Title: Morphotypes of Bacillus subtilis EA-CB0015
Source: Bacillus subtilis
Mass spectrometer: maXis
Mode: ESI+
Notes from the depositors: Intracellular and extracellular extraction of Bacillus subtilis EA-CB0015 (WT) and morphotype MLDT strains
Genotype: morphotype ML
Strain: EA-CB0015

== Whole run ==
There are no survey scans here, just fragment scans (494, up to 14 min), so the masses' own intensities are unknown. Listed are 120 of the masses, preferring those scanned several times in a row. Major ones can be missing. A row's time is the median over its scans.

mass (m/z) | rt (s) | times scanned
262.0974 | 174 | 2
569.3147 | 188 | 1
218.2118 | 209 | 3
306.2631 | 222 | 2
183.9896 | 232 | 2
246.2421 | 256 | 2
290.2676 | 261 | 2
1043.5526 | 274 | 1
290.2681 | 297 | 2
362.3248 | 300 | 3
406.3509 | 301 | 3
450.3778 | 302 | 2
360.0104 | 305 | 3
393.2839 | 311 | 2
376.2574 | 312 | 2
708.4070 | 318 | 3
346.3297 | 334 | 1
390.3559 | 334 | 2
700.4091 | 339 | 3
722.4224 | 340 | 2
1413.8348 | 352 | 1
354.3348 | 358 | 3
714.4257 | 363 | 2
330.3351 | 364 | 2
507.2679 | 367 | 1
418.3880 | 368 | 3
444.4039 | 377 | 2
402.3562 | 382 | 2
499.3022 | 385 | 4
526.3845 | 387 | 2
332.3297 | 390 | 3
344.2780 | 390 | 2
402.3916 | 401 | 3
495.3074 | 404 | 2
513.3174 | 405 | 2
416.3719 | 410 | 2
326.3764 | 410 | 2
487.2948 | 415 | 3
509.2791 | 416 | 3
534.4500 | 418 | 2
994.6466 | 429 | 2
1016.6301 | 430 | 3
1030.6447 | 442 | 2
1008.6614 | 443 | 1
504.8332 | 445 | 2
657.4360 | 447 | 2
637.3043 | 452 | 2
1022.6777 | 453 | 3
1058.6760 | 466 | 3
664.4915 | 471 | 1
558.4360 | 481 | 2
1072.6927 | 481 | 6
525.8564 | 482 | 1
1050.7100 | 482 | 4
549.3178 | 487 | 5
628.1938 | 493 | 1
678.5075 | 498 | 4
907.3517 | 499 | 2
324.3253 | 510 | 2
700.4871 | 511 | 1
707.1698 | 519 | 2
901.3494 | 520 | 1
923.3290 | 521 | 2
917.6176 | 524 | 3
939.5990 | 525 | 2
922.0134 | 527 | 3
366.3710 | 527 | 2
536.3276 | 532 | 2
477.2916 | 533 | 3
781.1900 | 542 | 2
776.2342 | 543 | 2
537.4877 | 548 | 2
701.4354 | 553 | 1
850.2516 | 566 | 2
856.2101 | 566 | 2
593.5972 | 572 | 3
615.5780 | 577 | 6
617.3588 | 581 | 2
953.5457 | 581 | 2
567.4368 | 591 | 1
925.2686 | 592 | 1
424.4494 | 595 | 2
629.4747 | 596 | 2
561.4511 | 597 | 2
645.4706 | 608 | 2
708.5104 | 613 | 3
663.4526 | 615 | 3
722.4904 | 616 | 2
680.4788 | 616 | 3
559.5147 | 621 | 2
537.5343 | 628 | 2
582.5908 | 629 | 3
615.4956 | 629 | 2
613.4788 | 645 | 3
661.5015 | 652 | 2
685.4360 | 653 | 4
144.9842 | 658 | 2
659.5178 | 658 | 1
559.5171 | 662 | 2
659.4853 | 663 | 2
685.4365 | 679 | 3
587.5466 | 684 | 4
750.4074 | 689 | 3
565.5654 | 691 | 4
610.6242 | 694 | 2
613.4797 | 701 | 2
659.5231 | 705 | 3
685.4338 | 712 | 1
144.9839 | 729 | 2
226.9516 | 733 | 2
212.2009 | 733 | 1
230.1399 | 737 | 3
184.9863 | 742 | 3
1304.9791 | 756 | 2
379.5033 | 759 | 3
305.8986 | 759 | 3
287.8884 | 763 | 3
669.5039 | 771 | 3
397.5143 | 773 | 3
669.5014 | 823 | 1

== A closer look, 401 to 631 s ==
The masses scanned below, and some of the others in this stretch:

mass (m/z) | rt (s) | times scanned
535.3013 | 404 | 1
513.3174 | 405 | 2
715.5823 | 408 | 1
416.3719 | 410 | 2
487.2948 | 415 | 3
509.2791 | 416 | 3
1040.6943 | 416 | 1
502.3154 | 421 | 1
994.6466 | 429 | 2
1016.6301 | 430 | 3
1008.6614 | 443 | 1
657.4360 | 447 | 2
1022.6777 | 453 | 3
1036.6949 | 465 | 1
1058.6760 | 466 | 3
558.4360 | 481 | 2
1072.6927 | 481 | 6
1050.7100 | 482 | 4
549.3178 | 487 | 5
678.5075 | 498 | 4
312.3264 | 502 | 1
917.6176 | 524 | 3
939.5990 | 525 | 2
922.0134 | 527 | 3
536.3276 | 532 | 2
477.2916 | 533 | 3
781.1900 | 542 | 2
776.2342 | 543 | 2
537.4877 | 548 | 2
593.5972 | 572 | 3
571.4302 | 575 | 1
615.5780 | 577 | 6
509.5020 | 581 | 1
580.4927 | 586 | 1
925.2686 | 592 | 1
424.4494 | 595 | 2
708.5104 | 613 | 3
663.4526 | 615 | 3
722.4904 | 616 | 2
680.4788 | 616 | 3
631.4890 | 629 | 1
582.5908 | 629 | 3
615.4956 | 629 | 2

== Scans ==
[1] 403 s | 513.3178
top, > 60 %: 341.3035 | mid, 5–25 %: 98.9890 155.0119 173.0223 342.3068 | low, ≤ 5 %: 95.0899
Probably LPG 18:0, C24H49O9P, as [M+H]+.
Fragment ions:
341.3035 = C21H41O3+

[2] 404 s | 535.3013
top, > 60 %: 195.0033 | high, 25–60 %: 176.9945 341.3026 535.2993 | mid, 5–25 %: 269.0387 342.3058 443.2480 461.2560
Comes out with scan 1, and together they fit one molecule, C24H49O9P, as [M+H]+ there and [M+Na]+ here. Probably LPG 18:0, C24H49O9P, as [M+Na]+.
Fragment ions:
195.0033 = C3H9NaO6P+
535.2993 = precursor

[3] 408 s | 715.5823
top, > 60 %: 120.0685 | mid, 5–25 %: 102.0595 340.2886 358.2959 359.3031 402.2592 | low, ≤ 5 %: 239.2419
Composition C40H79N2O8+; not identified further. Likely class: Carboxylic acids and derivatives.
Candidates for C20H39NO4 [2M+H]+, with the chance of each:
Thr-C16:0, CCCCCCCCCCCCCCCC(=O)NC(C(=O)O)C(C)O 0.25
not listed 0.75
Fragment ions:
358.2959 = C20H40NO4+

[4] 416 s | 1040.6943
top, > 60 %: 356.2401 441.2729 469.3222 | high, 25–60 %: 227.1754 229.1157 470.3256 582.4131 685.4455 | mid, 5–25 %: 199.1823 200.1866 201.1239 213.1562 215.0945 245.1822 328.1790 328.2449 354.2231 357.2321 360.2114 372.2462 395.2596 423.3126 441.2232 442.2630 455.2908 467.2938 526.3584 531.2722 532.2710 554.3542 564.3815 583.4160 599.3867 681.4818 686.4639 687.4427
Likely formula C52H93N7O14 ([M+H]+, ion C52H94N7O14+).
Candidates for C52H93N7O14 [M+H]+, with the chance of each:
CC(C)CCCCCCCCC(O)CC(=O)NC(CCC(=O)O)C(=O)NC(CC(C)C)C(=O)NC(CC(C)C)C(=O)NC(C(=O)NC(CC(=O)O)C(=O)NC(CC(C)C)C(=O)NC(CC(C)C)C(=O)O)C(C)C 0.09
Gageostatin A, CCC(C)CCCCCCCC(O)CC(=O)NC(CCC(=O)O)C(=O)NC(CC(C)C)C(=O)NC(CC(C)C)C(=O)NC(C(=O)NC(CC(=O)O)C(=O)NC(CC(C)C)C(=O)NC(CC(C)C)C(=O)O)C(C)C 0.08
CCCCCCCCCCCC(O)CC(=O)NC(CCC(=O)O)C(=O)NC(CC(C)C)C(=O)NC(CC(C)C)C(=O)NC(C(=O)NC(CC(=O)O)C(=O)NC(CC(C)C)C(=O)NC(CC(C)C)C(=O)O)C(C)C 0.07
not listed 0.76
Fragment ions:
199.1823 = C11H23N2O+
200.1866 = C9H22N5+
201.1239 = C9H17N2O3+
215.0945 = C11H11N4O+
227.1754 = C12H23N2O2+
229.1157 = C5H17N4O6+
328.2449 = C14H30N7O2+

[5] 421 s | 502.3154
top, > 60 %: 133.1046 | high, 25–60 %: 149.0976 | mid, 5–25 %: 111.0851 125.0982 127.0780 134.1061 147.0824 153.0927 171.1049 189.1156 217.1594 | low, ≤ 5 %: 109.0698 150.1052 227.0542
Best ion formula, uncertain: C29H44NO6+. Another ion of the same compound would help confirm this. Some main peaks are unassigned, so the spectrum may be mixed.

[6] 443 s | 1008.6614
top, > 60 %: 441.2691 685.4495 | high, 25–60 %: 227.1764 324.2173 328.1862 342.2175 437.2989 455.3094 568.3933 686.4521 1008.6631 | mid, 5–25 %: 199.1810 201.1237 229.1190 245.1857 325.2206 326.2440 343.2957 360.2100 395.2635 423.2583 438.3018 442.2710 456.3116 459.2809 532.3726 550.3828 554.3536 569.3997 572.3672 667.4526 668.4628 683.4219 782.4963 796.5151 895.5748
[M+H]+ of C51H89N7O13: Surfactin A, CC(C)CCCCCCCC1CC(=O)NC(CCC(=O)O)C(=O)NC(CC(C)C)C(=O)NC(CC(C)C)C(=O)NC(C(C)C)C(=O)NC(CC(=O)O)C(=O)NC(CC(C)C)C(=O)NC(CC(C)C)C(=O)O1, or an isomer much like it. Likely class: Peptidomimetics.
Candidates for C51H89N7O13 [M+H]+, with the chance of each:
Surfactin A, CC(C)CCCCCCCC1CC(=O)NC(CCC(=O)O)C(=O)NC(CC(C)C)C(=O)NC(CC(C)C)C(=O)NC(C(C)C)C(=O)NC(CC(=O)O)C(=O)NC(CC(C)C)C(=O)NC(CC(C)C)C(=O)O1 0.14
CCC(C)CCCCCCC1CC(=O)NC(CCC(=O)O)C(=O)NC(CC(C)C)C(=O)NC(CC(C)C)C(=O)NC(C(C)C)C(=O)NC(CC(=O)O)C(=O)NC(CC(C)C)C(=O)NC(CC(C)C)C(=O)O1 0.07
CCC(C)C1NC(=O)C(CC(C)C)NC(=O)C(CC(=O)O)NC(=O)C(C(C)C)NC(=O)C(CC(C)C)NC(=O)C(CC(C)C)NC(=O)C(CCC(=O)O)NC(=O)CC(CCCCCCCC(C)C)OC1=O 0.05
not listed 0.74
Fragment ions:
199.1810 = C11H23N2O+
201.1237 = C9H17N2O3+
227.1764 = C12H23N2O2+
245.1857 = C12H25N2O3+
326.2440 = C17H32N3O3+
343.2957 = C19H39N2O3+
1008.6631 = precursor

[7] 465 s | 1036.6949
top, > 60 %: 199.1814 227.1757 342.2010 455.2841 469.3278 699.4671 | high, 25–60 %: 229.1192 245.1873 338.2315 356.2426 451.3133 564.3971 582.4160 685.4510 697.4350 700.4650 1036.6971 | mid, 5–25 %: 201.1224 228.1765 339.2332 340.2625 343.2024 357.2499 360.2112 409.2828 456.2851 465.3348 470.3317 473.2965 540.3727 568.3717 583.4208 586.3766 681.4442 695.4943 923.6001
Likely formula C53H93N7O13 ([M+H]+, ion C53H94N7O13+). Likely class: Peptidomimetics.
Fragment ions:
199.1814 = C11H23N2O+
227.1757 = C12H23N2O2+
245.1873 = C12H25N2O3+
923.6001 = C48H83N4O13+
1036.6971 = precursor

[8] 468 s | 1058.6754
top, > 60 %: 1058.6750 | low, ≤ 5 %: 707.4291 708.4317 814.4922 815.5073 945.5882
Appears at about the same time as scan 7, and the two masses fit one molecule, C53H93N7O13, as [M+H]+ there and [M+Na]+ here. The ion is then C53H93N7NaO13+.
Candidates for C53H93N7O13 [M+Na]+, with the chance of each:
Surfactin C, CC(C)CCCCCCCCCC1CC(O)=NC(CCC(=O)O)C(O)=NC(CC(C)C)C(O)=NC(CC(C)C)C(O)=NC(C(C)C)C(O)=NC(CC(=O)O)C(O)=NC(CC(C)C)C(O)=NC(CC(C)C)C(=O)O1 0.05
CCCCCCCCCCCCC1CC(=O)NC(CCC(=O)O)C(=O)NC(CC(C)C)C(=O)NC(CC(C)C)C(=O)NC(C(C)C)C(=O)NC(CC(=O)O)C(=O)NC(CC(C)C)C(=O)NC(CC(C)C)C(=O)O1 0.04
CCC(C)CCCCCCCCC1CC(O)=NC(CCC(=O)O)C(O)=NC(CC(C)C)C(O)=NC(CC(C)C)C(O)=NC(C(C)C)C(O)=NC(CC(=O)O)C(O)=NC(CC(C)C)C(O)=NC(CC(C)C)C(=O)O1 0.04
CCC(C)CCCCCCCCC1CC(=O)NC(CCC(=O)O)C(=O)NC(CC(C)C)C(=O)NC(CC(C)C)C(=O)NC(C(C)C)C(=O)NC(CC(=O)O)C(=O)NC(CC(C)C)C(=O)NC(C(C)CC)C(=O)O1 0.03
not listed 0.84

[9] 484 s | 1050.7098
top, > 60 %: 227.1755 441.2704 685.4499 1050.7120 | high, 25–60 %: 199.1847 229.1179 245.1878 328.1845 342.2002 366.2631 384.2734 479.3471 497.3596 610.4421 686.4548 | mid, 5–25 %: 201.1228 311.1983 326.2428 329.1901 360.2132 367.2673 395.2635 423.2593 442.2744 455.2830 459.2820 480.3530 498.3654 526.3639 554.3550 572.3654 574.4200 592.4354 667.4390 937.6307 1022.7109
[M+H]+ of C54H95N7O13: Surfactin D, CC(C)CCCCCCCCCCC1CC(=O)NC(CCC(=O)O)C(=O)NC(CC(C)C)C(=O)NC(CC(C)C)C(=O)NC(C(C)C)C(=O)NC(CC(=O)O)C(=O)NC(CC(C)C)C(=O)NC(CC(C)C)C(=O)O1, or an isomer much like it. Likely class: Peptidomimetics.
Candidates for C54H95N7O13 [M+H]+, with the chance of each:
Surfactin D, CC(C)CCCCCCCCCCC1CC(=O)NC(CCC(=O)O)C(=O)NC(CC(C)C)C(=O)NC(CC(C)C)C(=O)NC(C(C)C)C(=O)NC(CC(=O)O)C(=O)NC(CC(C)C)C(=O)NC(CC(C)C)C(=O)O1 0.05
CCCCCCCCCCCCCC1CC(=O)NC(CCC(=O)O)C(=O)NC(CC(C)C)C(=O)NC(CC(C)C)C(=O)NC(C(C)C)C(=O)NC(CC(=O)O)C(=O)NC(CC(C)C)C(=O)NC(CC(C)C)C(=O)O1 (in silico) 0.04
CCCC1NC(=O)C(CCC(=O)O)NC(=O)CC(CCCCCCCCCCCC(C)C)OC(=O)C(C(C)C)NC(=O)C(CC(C)C)NC(=O)C(CC(=O)O)NC(=O)C(CC(C)C)NC(=O)C(CC(C)C)NC1=O 0.04
not listed 0.87
Fragment ions:
201.1228 = C9H17N2O3+
227.1755 = C12H23N2O2+
229.1179 = C10H17N2O4+
245.1878 = C12H25N2O3+
1022.7109 = C53H96N7O12+
1050.7120 = precursor

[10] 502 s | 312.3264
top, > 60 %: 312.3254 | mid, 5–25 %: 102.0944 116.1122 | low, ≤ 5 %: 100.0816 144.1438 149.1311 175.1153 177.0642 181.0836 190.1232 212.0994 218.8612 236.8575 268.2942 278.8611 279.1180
Best ion formula, uncertain: C20H42NO+. A better scan would help confirm this.

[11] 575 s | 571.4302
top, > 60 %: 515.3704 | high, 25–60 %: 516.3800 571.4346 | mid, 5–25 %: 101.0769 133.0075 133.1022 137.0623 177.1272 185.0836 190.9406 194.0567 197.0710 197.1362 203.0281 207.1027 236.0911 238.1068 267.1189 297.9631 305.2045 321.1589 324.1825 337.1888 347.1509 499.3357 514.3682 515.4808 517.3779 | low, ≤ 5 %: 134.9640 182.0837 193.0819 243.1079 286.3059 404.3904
Best ion formula, uncertain: C34H60NaO5+. A better scan would help confirm this.
Fragment ions:
133.1022 = C10H13+
177.1272 = C12H17O+
207.1027 = C12H15O3+
515.3704 = C30H52NaO5+
571.4346 = precursor

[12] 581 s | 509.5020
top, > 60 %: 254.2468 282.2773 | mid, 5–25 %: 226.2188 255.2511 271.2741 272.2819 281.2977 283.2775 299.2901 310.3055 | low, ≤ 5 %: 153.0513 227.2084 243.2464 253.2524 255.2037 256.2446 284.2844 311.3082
Likely formula C32H64N2O2 ([M+H]+, ion C32H65N2O2+). Likely class: Fatty Acyls.
Candidates for C32H64N2O2 [M+H]+, with the chance of each:
N-[2-(tetradecanoylamino)ethyl]hexadecanamide, CCCCCCCCCCCCCCCC(=O)NCCNC(=O)CCCCCCCCCCCCC 0.50
not listed 0.50
Fragment ions:
226.2188 = C14H28NO+
253.2524 = C17H33O+
254.2468 = C16H32NO+
271.2741 = C16H35N2O+
281.2977 = C18H37N2+
283.2775 = C17H35N2O+

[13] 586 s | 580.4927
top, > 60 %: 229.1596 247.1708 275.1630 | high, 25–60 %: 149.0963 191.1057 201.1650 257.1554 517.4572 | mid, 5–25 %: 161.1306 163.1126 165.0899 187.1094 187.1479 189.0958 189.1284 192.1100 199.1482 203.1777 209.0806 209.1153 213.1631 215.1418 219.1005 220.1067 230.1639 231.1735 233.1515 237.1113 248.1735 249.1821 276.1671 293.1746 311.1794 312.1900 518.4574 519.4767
Composition C35H66NO5+; not identified further.
Fragment ions:
149.0963 = C10H13O+
163.1126 = C11H15O+
187.1479 = C14H19+
189.1284 = C13H17O+
191.1057 = C12H15O2+
199.1482 = C15H19+
201.1650 = C15H21+
209.0806 = C11H13O4+
213.1631 = C16H21+
215.1418 = C15H19O+
219.1005 = C13H15O3+
229.1596 = C16H21O+
231.1735 = C16H23O+
237.1113 = C13H17O4+
247.1708 = C16H23O2+
257.1554 = C17H21O2+
275.1630 = C17H23O3+
293.1746 = C17H25O4+
518.4574 = C33H60NO3+
519.4767 = C34H63O3+

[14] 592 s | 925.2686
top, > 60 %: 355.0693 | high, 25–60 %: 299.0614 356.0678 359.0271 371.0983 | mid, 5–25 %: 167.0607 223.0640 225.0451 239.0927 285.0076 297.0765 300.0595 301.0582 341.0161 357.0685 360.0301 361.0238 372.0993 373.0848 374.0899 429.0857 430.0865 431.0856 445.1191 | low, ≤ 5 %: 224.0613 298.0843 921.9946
Reads as siloxane background ion.

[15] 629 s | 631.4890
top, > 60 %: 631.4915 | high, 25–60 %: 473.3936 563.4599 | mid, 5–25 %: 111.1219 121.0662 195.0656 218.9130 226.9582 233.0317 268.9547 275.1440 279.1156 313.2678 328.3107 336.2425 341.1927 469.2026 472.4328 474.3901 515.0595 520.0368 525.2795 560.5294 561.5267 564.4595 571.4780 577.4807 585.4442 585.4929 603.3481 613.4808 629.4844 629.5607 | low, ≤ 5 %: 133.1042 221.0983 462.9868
Mass differences fit H2O to 613.4808. Low-mass fragments fit 121.0662 C8H9O+.

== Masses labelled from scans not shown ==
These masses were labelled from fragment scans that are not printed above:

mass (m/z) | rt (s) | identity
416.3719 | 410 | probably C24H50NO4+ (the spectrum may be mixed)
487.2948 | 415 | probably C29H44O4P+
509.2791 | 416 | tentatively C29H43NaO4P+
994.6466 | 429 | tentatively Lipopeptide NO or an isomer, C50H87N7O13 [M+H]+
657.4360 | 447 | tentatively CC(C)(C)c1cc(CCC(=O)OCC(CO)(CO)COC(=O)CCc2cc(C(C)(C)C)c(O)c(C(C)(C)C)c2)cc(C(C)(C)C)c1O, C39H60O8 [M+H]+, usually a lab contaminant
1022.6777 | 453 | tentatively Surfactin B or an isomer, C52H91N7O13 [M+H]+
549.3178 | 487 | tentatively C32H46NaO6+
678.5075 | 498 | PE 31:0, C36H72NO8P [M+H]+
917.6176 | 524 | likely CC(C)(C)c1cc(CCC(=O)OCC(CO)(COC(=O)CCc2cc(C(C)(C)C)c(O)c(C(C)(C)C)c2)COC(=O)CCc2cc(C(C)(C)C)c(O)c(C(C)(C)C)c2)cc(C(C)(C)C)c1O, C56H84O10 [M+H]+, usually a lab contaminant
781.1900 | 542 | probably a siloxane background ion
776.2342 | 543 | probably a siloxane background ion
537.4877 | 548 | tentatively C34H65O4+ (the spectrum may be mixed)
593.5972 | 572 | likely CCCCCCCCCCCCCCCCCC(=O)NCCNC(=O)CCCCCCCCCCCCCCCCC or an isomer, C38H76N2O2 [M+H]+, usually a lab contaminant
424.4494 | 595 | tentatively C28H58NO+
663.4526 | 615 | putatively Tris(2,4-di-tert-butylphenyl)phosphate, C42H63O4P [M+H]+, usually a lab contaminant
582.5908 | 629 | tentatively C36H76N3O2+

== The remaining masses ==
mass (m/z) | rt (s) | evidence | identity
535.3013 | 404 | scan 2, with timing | probably [M+Na]+ of the molecule that gives 513.3174 (likely LPG 18:0)
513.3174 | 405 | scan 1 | likely LPG 18:0, C24H49O9P [M+H]+
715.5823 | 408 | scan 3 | C40H79N2O8+
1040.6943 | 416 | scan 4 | probably C52H93N7O14 [M+H]+
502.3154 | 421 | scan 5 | tentatively C29H44NO6+ (the spectrum may be mixed)
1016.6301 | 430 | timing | probably [M+Na]+ of the molecule that gives 994.6466 (tentatively Lipopeptide NO or an isomer)
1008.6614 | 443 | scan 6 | Surfactin A or an isomer, C51H89N7O13 [M+H]+
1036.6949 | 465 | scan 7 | probably C53H93N7O13 [M+H]+
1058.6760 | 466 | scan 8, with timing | probably [M+Na]+ of the molecule that gives 1036.6949 (C53H93N7O13)
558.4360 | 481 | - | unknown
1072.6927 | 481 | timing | probably [M+Na]+ of the molecule that gives 1050.7100 (Surfactin D or an isomer)
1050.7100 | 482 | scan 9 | Surfactin D or an isomer, C54H95N7O13 [M+H]+
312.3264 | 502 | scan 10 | tentatively C20H42NO+
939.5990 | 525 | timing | probably [M+Na]+ of the molecule that gives 917.6176 (C56H84O10), usually a lab contaminant
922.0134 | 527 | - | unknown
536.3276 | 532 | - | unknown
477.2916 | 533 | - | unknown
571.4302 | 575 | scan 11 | tentatively C34H60NaO5+
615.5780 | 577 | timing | probably [M+Na]+ of the molecule that gives 593.5972 (C38H76N2O2), usually a lab contaminant
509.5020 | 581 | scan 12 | probably C32H64N2O2 [M+H]+
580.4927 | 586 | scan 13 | C35H66NO5+
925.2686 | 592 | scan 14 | probably a siloxane background ion
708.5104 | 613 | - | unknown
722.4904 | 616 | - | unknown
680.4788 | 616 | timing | probably [M+NH4]+ of the molecule that gives 663.4526 (putatively Tris(2,4-di-tert-butylphenyl)phosphate), usually a lab contaminant
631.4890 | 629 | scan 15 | unknown
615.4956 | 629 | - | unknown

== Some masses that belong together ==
- At 405 s, 2 masses probably come from one molecule, likely LPG 18:0 (C24H49O9P): 513.3174 [M+H]+ and 535.3013 [M+Na]+.
- At 429 s, 2 masses probably come from one molecule, tentatively Lipopeptide NO or an isomer (C50H87N7O13): 994.6466 [M+H]+ and 1016.6301 [M+Na]+.
- At 465 s, 2 masses probably come from one molecule, C53H93N7O13: 1036.6949 [M+H]+ and 1058.6760 [M+Na]+.
- At 482 s, 2 masses probably come from one molecule, Surfactin D or an isomer (C54H95N7O13): 1050.7100 [M+H]+ and 1072.6927 [M+Na]+.
- At 524 s, 2 masses probably come from one molecule, likely CC(C)(C)c1cc(CCC(=O)OCC(CO)(COC(=O)CCc2cc(C(C)(C)C)c(O)c(C(C)(C)C)c2)COC(=O)CCc2cc(C(C)(C)C)c(O)c(C(C)(C)C)c2)cc(C(C)(C)C)c1O (C56H84O10), usually a lab contaminant: 917.6176 [M+H]+ and 939.5990 [M+Na]+.
- At 572 s, 2 masses probably come from one molecule, likely CCCCCCCCCCCCCCCCCC(=O)NCCNC(=O)CCCCCCCCCCCCCCCCC or an isomer (C38H76N2O2), usually a lab contaminant: 593.5972 [M+H]+ and 615.5780 [M+Na]+.
- At 615 s, 2 masses probably come from one molecule, putatively Tris(2,4-di-tert-butylphenyl)phosphate (C42H63O4P), usually a lab contaminant: 663.4526 [M+H]+ and 680.4788 [M+NH4]+.